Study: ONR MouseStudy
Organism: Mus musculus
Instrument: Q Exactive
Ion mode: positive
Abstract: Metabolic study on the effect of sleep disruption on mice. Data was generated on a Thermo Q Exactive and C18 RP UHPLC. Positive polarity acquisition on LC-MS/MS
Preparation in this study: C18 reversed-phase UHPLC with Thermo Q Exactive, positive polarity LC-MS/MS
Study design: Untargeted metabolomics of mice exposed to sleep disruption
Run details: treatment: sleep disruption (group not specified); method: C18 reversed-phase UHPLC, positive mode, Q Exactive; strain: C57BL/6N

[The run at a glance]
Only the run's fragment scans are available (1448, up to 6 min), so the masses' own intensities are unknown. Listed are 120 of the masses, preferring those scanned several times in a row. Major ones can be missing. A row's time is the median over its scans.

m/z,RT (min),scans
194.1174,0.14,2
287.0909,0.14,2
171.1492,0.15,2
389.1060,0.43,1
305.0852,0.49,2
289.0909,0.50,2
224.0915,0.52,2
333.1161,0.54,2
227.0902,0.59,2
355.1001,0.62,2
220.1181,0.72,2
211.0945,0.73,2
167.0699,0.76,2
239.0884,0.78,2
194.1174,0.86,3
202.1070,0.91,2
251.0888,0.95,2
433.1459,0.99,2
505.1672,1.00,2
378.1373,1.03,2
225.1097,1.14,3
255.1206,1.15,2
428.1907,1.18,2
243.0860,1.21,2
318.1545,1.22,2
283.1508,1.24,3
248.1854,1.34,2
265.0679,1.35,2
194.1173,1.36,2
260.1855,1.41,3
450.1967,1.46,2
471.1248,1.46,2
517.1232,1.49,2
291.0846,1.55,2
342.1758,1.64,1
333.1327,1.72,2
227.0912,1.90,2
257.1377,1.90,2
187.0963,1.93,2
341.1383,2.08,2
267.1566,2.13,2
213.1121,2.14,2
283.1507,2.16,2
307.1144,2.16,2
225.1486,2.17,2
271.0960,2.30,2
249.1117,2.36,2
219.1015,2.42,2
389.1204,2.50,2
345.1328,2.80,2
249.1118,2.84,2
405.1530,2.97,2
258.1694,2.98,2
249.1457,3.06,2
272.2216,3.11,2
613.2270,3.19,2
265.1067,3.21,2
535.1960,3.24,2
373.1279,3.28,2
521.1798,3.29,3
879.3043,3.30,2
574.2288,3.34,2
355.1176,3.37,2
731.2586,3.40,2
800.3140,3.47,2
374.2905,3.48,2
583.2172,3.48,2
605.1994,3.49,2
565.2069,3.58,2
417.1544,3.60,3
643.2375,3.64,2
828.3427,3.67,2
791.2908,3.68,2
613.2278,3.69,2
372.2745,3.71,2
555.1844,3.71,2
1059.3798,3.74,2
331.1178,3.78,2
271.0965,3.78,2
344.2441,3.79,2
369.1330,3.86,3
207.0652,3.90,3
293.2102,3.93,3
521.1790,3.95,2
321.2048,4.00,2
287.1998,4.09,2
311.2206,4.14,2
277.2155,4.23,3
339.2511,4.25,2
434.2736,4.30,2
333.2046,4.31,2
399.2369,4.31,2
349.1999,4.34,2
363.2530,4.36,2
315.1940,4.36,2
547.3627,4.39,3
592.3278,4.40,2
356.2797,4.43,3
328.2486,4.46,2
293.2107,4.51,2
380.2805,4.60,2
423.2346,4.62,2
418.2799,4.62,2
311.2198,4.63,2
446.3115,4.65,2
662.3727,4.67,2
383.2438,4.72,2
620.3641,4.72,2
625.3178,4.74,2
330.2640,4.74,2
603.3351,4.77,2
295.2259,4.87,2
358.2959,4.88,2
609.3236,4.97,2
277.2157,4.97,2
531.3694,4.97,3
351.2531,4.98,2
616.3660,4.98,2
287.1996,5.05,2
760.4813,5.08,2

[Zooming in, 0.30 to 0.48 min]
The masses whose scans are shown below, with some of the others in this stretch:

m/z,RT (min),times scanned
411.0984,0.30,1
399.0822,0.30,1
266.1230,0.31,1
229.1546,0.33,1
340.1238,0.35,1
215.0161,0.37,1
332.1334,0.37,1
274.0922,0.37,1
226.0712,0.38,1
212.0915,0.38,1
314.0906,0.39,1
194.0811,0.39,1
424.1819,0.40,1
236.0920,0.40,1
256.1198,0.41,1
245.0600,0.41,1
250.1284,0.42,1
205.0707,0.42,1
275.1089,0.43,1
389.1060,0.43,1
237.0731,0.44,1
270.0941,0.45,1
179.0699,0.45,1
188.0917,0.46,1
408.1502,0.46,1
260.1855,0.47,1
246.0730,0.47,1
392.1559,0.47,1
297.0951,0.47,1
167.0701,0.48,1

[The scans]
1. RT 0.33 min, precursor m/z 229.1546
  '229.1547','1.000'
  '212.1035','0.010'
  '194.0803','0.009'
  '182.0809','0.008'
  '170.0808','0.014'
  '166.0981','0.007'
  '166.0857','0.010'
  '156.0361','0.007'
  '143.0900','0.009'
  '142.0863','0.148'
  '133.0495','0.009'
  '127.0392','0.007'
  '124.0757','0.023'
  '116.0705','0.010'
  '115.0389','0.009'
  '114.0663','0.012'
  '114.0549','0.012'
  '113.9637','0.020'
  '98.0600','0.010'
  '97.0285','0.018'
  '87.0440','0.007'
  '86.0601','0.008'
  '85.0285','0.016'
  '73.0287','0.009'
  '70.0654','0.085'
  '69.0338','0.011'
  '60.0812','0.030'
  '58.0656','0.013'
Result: Likely Tmap, CC(C(=O)N1CCCC1C(=O)[O-])[N+](C)(C)C (C11H21N2O3, [M]+).
Fragment ions:
58.0656 = C3H8N+
60.0812 = C3H10N+ protonated trimethylamine
69.0338 = C4H5O+
70.0654 = C4H8N+ pyrrolinium (proline/pyrrolidine immonium)
73.0287 = C3H5O2+
85.0285 = C4H5O2+
86.0601 = C4H8NO+
87.0440 = C4H7O2+
97.0285 = C5H5O2+
98.0600 = C5H8NO+
114.0549 = C5H8NO2+
115.0389 = C5H7O3+
116.0705 = C5H10NO2+
124.0757 = C7H10NO+
127.0392 = C6H7O3+
142.0863 = C7H12NO2+ (C4H9NO lost)
166.0857 = C9H12NO2+
170.0808 = C8H12NO3+ (C3H9N lost)
229.1547 = C11H21N2O3+ (precursor)
Chance of each structure for C11H20N2O3 [M]+:
Tmap, CC(C(=O)N1CCCC1C(=O)[O-])[N+](C)(C)C (76%)
not listed (24%)

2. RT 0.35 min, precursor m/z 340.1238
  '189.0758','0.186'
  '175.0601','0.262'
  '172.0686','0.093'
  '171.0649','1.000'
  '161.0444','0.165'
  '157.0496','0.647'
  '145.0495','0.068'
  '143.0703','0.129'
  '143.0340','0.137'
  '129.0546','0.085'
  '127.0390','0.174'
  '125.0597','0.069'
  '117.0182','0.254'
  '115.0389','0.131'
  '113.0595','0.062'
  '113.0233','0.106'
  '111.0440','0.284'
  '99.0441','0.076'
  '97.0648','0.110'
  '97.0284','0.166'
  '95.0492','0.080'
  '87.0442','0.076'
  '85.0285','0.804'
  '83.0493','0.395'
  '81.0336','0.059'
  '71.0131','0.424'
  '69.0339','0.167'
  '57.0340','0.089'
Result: C12H22NO10+; most likely C12H18O10 as [M+NH4]+. No structure assigned.
Fragment ions:
57.0340 = C3H5O+
69.0339 = C4H5O+
71.0131 = C3H3O2+
81.0336 = C5H5O+
83.0493 = C5H7O+
85.0285 = C4H5O2+
87.0442 = C4H7O2+
95.0492 = C6H7O+
97.0284 = C5H5O2+
97.0648 = C6H9O+
99.0441 = C5H7O2+
111.0440 = C6H7O2+
113.0233 = C5H5O3+
113.0595 = C6H9O2+
115.0389 = C5H7O3+
117.0182 = C4H5O4+
125.0597 = C7H9O2+
127.0390 = C6H7O3+
129.0546 = C6H9O3+
143.0340 = C6H7O4+
143.0703 = C7H11O3+
145.0495 = C6H9O4+
157.0496 = C7H9O4+
161.0444 = C6H9O5+
171.0649 = C8H11O4+
175.0601 = C7H11O5+
189.0758 = C8H13O5+
Chance of each structure for C12H18O10 [M+NH4]+:
Lepidimoic acid, CC1OC(O)C(OC2OC(C(=O)O)=CC(O)C2O)C(O)C1O (17%)
CC(O)C(O)C(O)C(C=O)OC1OC(C(=O)O)=CC(O)C1O (3%)
not listed (80%)

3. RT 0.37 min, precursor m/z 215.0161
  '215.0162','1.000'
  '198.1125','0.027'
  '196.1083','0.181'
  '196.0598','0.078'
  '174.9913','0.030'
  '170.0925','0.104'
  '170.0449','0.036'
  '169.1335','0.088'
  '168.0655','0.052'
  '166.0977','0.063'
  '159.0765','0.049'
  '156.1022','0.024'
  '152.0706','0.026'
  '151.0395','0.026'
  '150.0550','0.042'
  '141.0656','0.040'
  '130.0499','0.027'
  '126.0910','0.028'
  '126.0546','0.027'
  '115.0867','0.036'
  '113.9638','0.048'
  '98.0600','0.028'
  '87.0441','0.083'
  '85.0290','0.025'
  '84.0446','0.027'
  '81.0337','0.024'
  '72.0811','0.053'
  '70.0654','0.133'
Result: Fragments with one fitting formula: 87.0441 C4H7O2+, 85.0290 C4H5O2+. Formula: undetermined. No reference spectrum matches.

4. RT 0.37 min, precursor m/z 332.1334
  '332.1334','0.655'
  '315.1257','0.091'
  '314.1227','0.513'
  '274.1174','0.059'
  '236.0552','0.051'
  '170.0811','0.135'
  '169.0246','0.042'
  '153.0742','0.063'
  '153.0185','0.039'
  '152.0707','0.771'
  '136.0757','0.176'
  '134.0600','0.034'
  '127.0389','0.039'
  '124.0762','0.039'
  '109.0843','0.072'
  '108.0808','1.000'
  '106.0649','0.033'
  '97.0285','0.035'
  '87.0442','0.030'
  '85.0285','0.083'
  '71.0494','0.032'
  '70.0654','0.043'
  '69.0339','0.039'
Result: [M+H]+ of C14H21NO8; a weak lead is Pyridoxine + O-Hex, Cc1ncc(COC2OC(CO)C(O)C(O)C2O)c(CO)c1O or something close to it. Likely class: Pyridines and derivatives.
Fragment ions:
70.0654 = C4H8N+
85.0285 = C4H5O2+
108.0808 = C7H10N+
136.0757 = C8H10NO+
152.0707 = C8H10NO2+
170.0811 = C8H12NO3+
236.0552 = C11H10NO5+
314.1227 = C14H20NO7+ (H2O lost)
332.1334 = C14H22NO8+ (precursor)
Chance of each structure for C14H21NO8 [M+H]+:
Pyridoxine + O-Hex, Cc1ncc(COC2OC(CO)C(O)C(O)C2O)c(CO)c1O (24%)
Cc1ncc(COCC2OC(O)C(O)C(O)C2O)c(CO)c1O (6%)
Cc1ncc(COC2(CO)OC(CO)C(O)C2O)c(CO)c1O (4%)
not listed (66%)

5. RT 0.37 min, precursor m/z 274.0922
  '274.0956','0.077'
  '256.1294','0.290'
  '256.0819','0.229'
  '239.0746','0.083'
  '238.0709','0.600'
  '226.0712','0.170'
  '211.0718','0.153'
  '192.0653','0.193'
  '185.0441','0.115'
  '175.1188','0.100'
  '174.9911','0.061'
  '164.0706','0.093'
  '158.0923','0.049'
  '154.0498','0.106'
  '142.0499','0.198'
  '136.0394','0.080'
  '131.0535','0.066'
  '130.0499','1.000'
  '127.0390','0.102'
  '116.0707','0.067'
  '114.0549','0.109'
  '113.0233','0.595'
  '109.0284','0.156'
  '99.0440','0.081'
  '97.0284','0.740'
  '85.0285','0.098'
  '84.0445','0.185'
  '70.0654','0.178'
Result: Ion formula C11H16NO7+; adduct and structure open.
Fragment ions:
70.0654 = C4H8N+
84.0445 = C4H6NO+
85.0285 = C4H5O2+
97.0284 = C5H5O2+
99.0440 = C5H7O2+
109.0284 = C6H5O2+
113.0233 = C5H5O3+
114.0549 = C5H8NO2+
116.0707 = C5H10NO2+
127.0390 = C6H7O3+
130.0499 = C5H8NO3+
136.0394 = C7H6NO2+
142.0499 = C6H8NO3+
154.0498 = C7H8NO3+
164.0706 = C9H10NO2+
185.0441 = C8H9O5+ (C3H7NO2 lost)
192.0653 = C10H10NO3+
226.0712 = C10H12NO5+ (CH4O2 lost)
238.0709 = C11H12NO5+ (2 H2O lost)
256.0819 = C11H14NO6+ (H2O lost)
Chance of each structure for C11H17NO8 [M+H-H2O]+:
N-Fructosyl pyroglutamate, O=C(O)C1CCC(=O)N1CC1(O)OC(CO)C(O)C1O (12%)
O=C(O)C1CCC(=O)N1CC1(O)OCC(O)C(O)C1O (7%)
O=C(CN1C(=O)CCC1C(=O)O)C(O)C(O)C(O)CO (4%)
not listed (77%)

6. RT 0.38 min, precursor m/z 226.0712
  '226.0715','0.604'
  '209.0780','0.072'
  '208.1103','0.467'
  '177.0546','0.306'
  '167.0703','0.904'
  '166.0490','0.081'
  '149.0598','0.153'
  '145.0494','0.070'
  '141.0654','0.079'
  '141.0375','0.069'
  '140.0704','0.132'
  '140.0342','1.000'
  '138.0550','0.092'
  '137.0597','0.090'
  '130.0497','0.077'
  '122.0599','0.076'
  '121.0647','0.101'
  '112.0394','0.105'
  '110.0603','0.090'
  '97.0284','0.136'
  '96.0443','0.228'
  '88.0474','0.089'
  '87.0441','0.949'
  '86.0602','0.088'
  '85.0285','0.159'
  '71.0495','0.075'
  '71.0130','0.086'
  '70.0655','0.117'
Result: Ion formula probably C10H12NO5+.
Fragment ions:
70.0655 = C4H8N+
71.0130 = C3H3O2+
71.0495 = C4H7O+
85.0285 = C4H5O2+
86.0602 = C4H8NO+
87.0441 = C4H7O2+
96.0443 = C5H6NO+
97.0284 = C5H5O2+
110.0603 = C6H8NO+
112.0394 = C5H6NO2+
121.0647 = C8H9O+
122.0599 = C7H8NO+
130.0497 = C5H8NO3+ (C5H4O2 lost)
138.0550 = C7H8NO2+ (C3H4O3 lost)
140.0342 = C6H6NO3+ (C4H6O2 lost)
140.0704 = C7H10NO2+ (C3H2O3 lost)
145.0494 = C6H9O4+ (C4H3NO lost)
149.0598 = C9H9O2+ (CH3NO3 lost)
166.0490 = C8H8NO3+ (C2H4O2 lost)
167.0703 = C9H11O3+ (CHNO2 lost)
226.0715 = C10H12NO5+ (precursor)

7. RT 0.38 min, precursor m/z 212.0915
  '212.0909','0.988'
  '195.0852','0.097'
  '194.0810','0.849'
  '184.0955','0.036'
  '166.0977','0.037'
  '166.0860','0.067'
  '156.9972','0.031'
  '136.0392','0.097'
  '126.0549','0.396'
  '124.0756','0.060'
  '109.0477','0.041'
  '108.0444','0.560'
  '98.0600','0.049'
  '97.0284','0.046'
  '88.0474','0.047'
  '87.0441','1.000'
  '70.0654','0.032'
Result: Ion formula C10H14NO4+; adduct and structure open.
Fragment ions:
87.0441 = C4H7O2+
97.0284 = C5H5O2+
98.0600 = C5H8NO+
108.0444 = C6H6NO+
124.0756 = C7H10NO+ (C3H4O3 lost)
126.0549 = C6H8NO2+ (C4H6O2 lost)
136.0392 = C7H6NO2+ (C3H8O2 lost)
166.0860 = C9H12NO2+ (CH2O2 lost)
194.0810 = C10H12NO3+ (H2O lost)
212.0909 = C10H14NO4+ (precursor)
Chance of each structure for C10H13NO4 [M+H]+:
4-[2-formyl-5-(hydroxymethyl)pyrrol-1-yl]butanoic acid, O=Cc1ccc(CO)n1CCCC(=O)O (15%)
4-[5-hydroxy-2-(hydroxymethyl)pyridin-1-ium-1-yl]butanoate, O=C([O-])CCC[n+]1cc(O)ccc1CO (8%)
4-(3-hydroxy-2-methyl-4-oxo-1-pyridinyl)butanoic acid, Cc1c(O)c(=O)ccn1CCCC(=O)O (3%)
not listed (74%)

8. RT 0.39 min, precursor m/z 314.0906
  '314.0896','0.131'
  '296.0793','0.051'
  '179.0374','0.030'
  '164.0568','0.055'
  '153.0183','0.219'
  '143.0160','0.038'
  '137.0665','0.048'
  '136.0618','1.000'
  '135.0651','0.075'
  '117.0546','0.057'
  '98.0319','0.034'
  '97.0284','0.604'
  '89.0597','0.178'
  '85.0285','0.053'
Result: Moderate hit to 5'-Deoxy-5'-(methylsulfinyl)adenosine, CS(=O)CC1OC(n2cnc3c(N)ncnc32)C(O)C1O; C11H15N5O4S as [M+H]+. The formula is firmer than the structure.
Fragment ions:
97.0284 = C5H5O2+
136.0618 = C5H6N5+
143.0160 = C6H7O2S+
164.0568 = C6H6N5O+
314.0896 = C11H16N5O4S+ (precursor)

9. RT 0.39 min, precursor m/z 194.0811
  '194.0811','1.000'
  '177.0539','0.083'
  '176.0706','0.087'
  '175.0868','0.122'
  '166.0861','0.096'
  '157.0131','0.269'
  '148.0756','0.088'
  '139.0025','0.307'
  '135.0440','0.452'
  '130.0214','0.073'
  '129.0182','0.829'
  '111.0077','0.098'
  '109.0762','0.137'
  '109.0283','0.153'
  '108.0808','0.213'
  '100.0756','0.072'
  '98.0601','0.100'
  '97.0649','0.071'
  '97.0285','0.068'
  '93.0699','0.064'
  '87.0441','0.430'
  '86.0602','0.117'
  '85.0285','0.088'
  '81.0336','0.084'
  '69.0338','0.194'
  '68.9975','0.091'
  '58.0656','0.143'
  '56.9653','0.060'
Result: Ion formula probably C10H12NO3+.
Fragment ions:
58.0656 = C3H8N+
68.9975 = C3HO2+
69.0338 = C4H5O+
81.0336 = C5H5O+
85.0285 = C4H5O2+
86.0602 = C4H8NO+
87.0441 = C4H7O2+
93.0699 = C7H9+
97.0285 = C5H5O2+ (C5H7NO lost)
97.0649 = C6H9O+ (C4H3NO2 lost)
98.0601 = C5H8NO+ (C5H4O2 lost)
108.0808 = C7H10N+ (C3H2O3 lost)
109.0283 = C6H5O2+ (C4H7NO lost)
111.0077 = C5H3O3+ (C5H9N lost)
135.0440 = C8H7O2+ (C2H5NO lost)
148.0756 = C9H10NO+ (CH2O2 lost)
166.0861 = C9H12NO2+ (CO lost)
176.0706 = C10H10NO2+ (H2O lost)
177.0539 = C10H9O3+ (NH3 lost)
194.0811 = C10H12NO3+ (precursor)

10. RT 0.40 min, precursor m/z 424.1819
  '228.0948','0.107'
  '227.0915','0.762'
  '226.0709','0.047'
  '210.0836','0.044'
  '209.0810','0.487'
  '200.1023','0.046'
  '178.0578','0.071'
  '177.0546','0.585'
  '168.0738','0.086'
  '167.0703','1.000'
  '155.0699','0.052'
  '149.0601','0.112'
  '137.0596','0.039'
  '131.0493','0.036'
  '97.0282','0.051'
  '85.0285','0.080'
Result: C17H30NO11+; most likely C17H26O11 as [M+NH4]+. No structure assigned.
Fragment ions:
85.0285 = C4H5O2+
97.0282 = C5H5O2+
149.0601 = C9H9O2+
155.0699 = C8H11O3+
167.0703 = C9H11O3+
177.0546 = C10H9O3+
209.0810 = C11H13O4+
226.0709 = C10H12NO5+
227.0915 = C11H15O5+
Chance of each structure for C17H26O11 [M+NH4]+:
COc1cc(C(O)C(O)CO)cc(OC)c1OC1OC(CO)C(O)C(O)C1O (15%)
COc1cc(C(O)C(CO)OC2OC(CO)C(O)C(O)C2O)cc(OC)c1O (13%)
COc1cc(C(OC2OC(CO)C(O)C(O)C2O)C(O)CO)cc(OC)c1O (12%)
COc1cc(C(O)C(O)COC2OC(CO)C(O)C(O)C2O)cc(OC)c1O (3%)
not listed (57%)

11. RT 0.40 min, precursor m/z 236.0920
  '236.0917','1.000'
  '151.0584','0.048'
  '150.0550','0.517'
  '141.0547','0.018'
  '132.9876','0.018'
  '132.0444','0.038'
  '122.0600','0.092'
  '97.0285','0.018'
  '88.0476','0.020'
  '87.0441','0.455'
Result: Ion formula C12H14NO4+; adduct and structure open.
Fragment ions:
87.0441 = C4H7O2+
122.0600 = C7H8NO+
132.0444 = C8H6NO+
150.0550 = C8H8NO2+ (C4H6O2 lost)
236.0917 = C12H14NO4+ (precursor)

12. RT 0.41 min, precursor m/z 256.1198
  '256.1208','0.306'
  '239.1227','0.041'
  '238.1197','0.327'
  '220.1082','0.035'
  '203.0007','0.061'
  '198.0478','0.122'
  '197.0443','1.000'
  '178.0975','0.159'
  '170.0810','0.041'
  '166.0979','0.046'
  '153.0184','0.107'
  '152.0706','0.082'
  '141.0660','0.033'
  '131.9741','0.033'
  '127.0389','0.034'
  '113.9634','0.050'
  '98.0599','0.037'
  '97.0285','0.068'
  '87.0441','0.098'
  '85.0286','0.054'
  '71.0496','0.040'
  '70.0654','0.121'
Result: Fragments with one fitting formula: 87.0441 C4H7O2+, 85.0286 C4H5O2+, 70.0654 C4H8N+. Formula: undetermined. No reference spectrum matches.

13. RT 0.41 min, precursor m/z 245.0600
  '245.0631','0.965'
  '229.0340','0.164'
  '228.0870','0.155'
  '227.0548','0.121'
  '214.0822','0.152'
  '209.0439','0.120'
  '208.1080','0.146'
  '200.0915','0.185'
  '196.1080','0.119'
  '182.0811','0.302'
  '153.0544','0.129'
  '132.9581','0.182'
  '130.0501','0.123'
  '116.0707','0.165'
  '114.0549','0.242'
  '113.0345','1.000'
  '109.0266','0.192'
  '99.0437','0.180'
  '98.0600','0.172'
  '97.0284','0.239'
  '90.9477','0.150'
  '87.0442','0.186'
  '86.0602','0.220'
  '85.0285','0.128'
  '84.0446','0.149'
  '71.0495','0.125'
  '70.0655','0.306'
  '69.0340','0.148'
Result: Fragments with one fitting formula: 130.0501 C5H8NO3+, 116.0707 C5H10NO2+, 114.0549 C5H8NO2+, 113.0345 C4H5N2O2+, 87.0442 C4H7O2+, 86.0602 C4H8NO+, 85.0285 C4H5O2+, 84.0446 C4H6NO+, 71.0495 C4H7O+, 70.0655 C4H8N+, 69.0340 C4H5O+. Formula: undetermined. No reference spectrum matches.

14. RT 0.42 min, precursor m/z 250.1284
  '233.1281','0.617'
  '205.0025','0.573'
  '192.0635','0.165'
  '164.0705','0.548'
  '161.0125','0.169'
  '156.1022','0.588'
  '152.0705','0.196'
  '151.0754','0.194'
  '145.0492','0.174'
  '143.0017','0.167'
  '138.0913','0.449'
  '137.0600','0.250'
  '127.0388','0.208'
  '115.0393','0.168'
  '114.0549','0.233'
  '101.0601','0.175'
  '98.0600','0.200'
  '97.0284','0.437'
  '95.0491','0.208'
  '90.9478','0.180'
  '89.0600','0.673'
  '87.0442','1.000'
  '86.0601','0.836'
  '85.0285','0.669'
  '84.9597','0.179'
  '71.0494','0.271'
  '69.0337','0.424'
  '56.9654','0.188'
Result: Ion formula probably C10H20NO6+.
Fragment ions:
69.0337 = C4H5O+
71.0494 = C4H7O+
85.0285 = C4H5O2+
86.0601 = C4H8NO+
87.0442 = C4H7O2+
89.0600 = C4H9O2+
95.0491 = C6H7O+
97.0284 = C5H5O2+
98.0600 = C5H8NO+
101.0601 = C5H9O2+
114.0549 = C5H8NO2+
115.0393 = C5H7O3+
127.0388 = C6H7O3+
138.0913 = C8H12NO+
145.0492 = C6H9O4+
151.0754 = C9H11O2+
152.0705 = C8H10NO2+
156.1022 = C8H14NO2+ (C2H6O4 lost)
164.0705 = C9H10NO2+

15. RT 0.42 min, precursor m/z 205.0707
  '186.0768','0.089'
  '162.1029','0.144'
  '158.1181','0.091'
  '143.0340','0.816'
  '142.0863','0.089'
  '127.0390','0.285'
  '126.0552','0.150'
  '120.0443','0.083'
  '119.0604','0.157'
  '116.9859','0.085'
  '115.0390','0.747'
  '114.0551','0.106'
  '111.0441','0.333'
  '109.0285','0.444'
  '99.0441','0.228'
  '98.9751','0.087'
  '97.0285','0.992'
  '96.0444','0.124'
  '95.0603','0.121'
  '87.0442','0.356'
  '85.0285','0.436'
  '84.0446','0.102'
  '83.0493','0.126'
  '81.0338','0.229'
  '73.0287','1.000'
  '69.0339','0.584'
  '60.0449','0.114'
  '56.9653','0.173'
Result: Ion formula C8H13O6+; adduct and structure open.
Fragment ions:
69.0339 = C4H5O+
73.0287 = C3H5O2+
81.0338 = C5H5O+
83.0493 = C5H7O+
85.0285 = C4H5O2+
87.0442 = C4H7O2+
97.0285 = C5H5O2+
99.0441 = C5H7O2+
109.0285 = C6H5O2+
111.0441 = C6H7O2+ (C2H6O4 lost)
115.0390 = C5H7O3+ (C3H6O3 lost)
127.0390 = C6H7O3+ (C2H6O3 lost)
143.0340 = C6H7O4+ (C2H6O2 lost)

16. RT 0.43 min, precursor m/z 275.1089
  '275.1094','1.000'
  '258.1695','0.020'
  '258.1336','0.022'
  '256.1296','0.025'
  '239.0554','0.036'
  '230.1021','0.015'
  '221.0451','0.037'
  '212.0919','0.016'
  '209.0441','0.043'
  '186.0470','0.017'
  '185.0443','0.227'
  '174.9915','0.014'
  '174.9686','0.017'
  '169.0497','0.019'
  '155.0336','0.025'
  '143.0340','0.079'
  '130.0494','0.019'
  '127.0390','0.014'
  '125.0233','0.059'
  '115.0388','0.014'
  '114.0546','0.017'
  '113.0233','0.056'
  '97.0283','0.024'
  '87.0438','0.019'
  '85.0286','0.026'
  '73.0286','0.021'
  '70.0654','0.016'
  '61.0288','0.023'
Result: Ion formula probably C10H20NaO7+. Another ion of the same compound would help confirm this.

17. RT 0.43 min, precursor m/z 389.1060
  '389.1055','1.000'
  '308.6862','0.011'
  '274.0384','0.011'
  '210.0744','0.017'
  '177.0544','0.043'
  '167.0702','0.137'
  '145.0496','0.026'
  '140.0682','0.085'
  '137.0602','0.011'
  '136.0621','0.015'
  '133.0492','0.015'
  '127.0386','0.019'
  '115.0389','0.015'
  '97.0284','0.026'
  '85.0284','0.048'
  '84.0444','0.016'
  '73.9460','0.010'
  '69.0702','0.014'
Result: Fragments with one fitting formula: 115.0389 C5H7O3+, 85.0284 C4H5O2+, 84.0444 C4H6NO+, 69.0702 C5H9+. Formula: undetermined. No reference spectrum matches.

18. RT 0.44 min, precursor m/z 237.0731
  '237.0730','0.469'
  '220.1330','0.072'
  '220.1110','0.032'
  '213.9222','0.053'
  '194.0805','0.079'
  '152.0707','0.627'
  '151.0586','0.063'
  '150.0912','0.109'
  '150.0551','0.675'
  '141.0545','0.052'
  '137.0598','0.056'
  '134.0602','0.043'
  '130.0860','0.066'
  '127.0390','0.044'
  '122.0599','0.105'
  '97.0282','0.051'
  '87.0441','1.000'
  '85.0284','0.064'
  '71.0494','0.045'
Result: Ion formula probably C10H14NaO5+. Another ion of the same compound would help confirm this.

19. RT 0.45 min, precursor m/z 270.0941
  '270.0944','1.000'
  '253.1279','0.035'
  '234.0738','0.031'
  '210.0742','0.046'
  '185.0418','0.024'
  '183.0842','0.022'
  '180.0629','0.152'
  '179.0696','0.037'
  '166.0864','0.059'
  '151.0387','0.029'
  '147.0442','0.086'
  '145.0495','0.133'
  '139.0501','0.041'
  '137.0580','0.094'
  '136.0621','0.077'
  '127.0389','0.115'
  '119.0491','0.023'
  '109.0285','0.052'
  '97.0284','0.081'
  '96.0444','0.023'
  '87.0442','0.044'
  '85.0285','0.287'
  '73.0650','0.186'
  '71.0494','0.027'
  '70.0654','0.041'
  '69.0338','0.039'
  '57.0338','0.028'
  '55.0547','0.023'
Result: Precursor loses 2 H2O to 234.0738, C2H4O2 to 210.0742. Fragments with one fitting formula: 139.0501 C6H7N2O2+, 87.0442 C4H7O2+, 85.0285 C4H5O2+, 73.0650 C4H9O+, 71.0494 C4H7O+, 70.0654 C4H8N+, 69.0338 C4H5O+, 57.0338 C3H5O+, 55.0547 C4H7+. Formula candidates: C10H17NNaO6+ 0.10. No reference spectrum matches.

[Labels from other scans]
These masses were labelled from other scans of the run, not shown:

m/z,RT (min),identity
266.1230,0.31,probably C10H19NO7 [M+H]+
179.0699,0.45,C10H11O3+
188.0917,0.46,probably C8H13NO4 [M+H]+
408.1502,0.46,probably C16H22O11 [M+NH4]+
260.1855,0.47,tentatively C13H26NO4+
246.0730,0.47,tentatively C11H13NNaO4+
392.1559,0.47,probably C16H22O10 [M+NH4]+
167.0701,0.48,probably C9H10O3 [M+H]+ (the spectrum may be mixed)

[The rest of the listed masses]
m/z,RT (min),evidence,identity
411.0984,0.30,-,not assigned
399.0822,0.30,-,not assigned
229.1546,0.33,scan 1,"likely Tmap, C11H21N2O3 [M]+"
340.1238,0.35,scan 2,probably C12H18O10 [M+NH4]+
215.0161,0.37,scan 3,not assigned
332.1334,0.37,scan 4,"tentatively Pyridoxine + O-Hex or an isomer, C14H21NO8 [M+H]+"
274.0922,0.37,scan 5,C11H16NO7+
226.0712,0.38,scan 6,tentatively C10H12NO5+
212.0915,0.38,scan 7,C10H14NO4+
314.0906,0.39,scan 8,"tentatively 5'-Deoxy-5'-(methylsulfinyl)adenosine or an isomer, C11H15N5O4S [M+H]+"
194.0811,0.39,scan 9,tentatively C10H12NO3+
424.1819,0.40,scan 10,probably C17H26O11 [M+NH4]+
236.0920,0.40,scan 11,C12H14NO4+
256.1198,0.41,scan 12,not assigned
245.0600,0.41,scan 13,not assigned
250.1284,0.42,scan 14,tentatively C10H20NO6+
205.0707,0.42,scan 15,C8H13O6+
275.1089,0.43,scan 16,tentatively C10H20NaO7+
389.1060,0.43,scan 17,not assigned
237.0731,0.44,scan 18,tentatively C10H14NaO5+
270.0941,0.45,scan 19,not assigned
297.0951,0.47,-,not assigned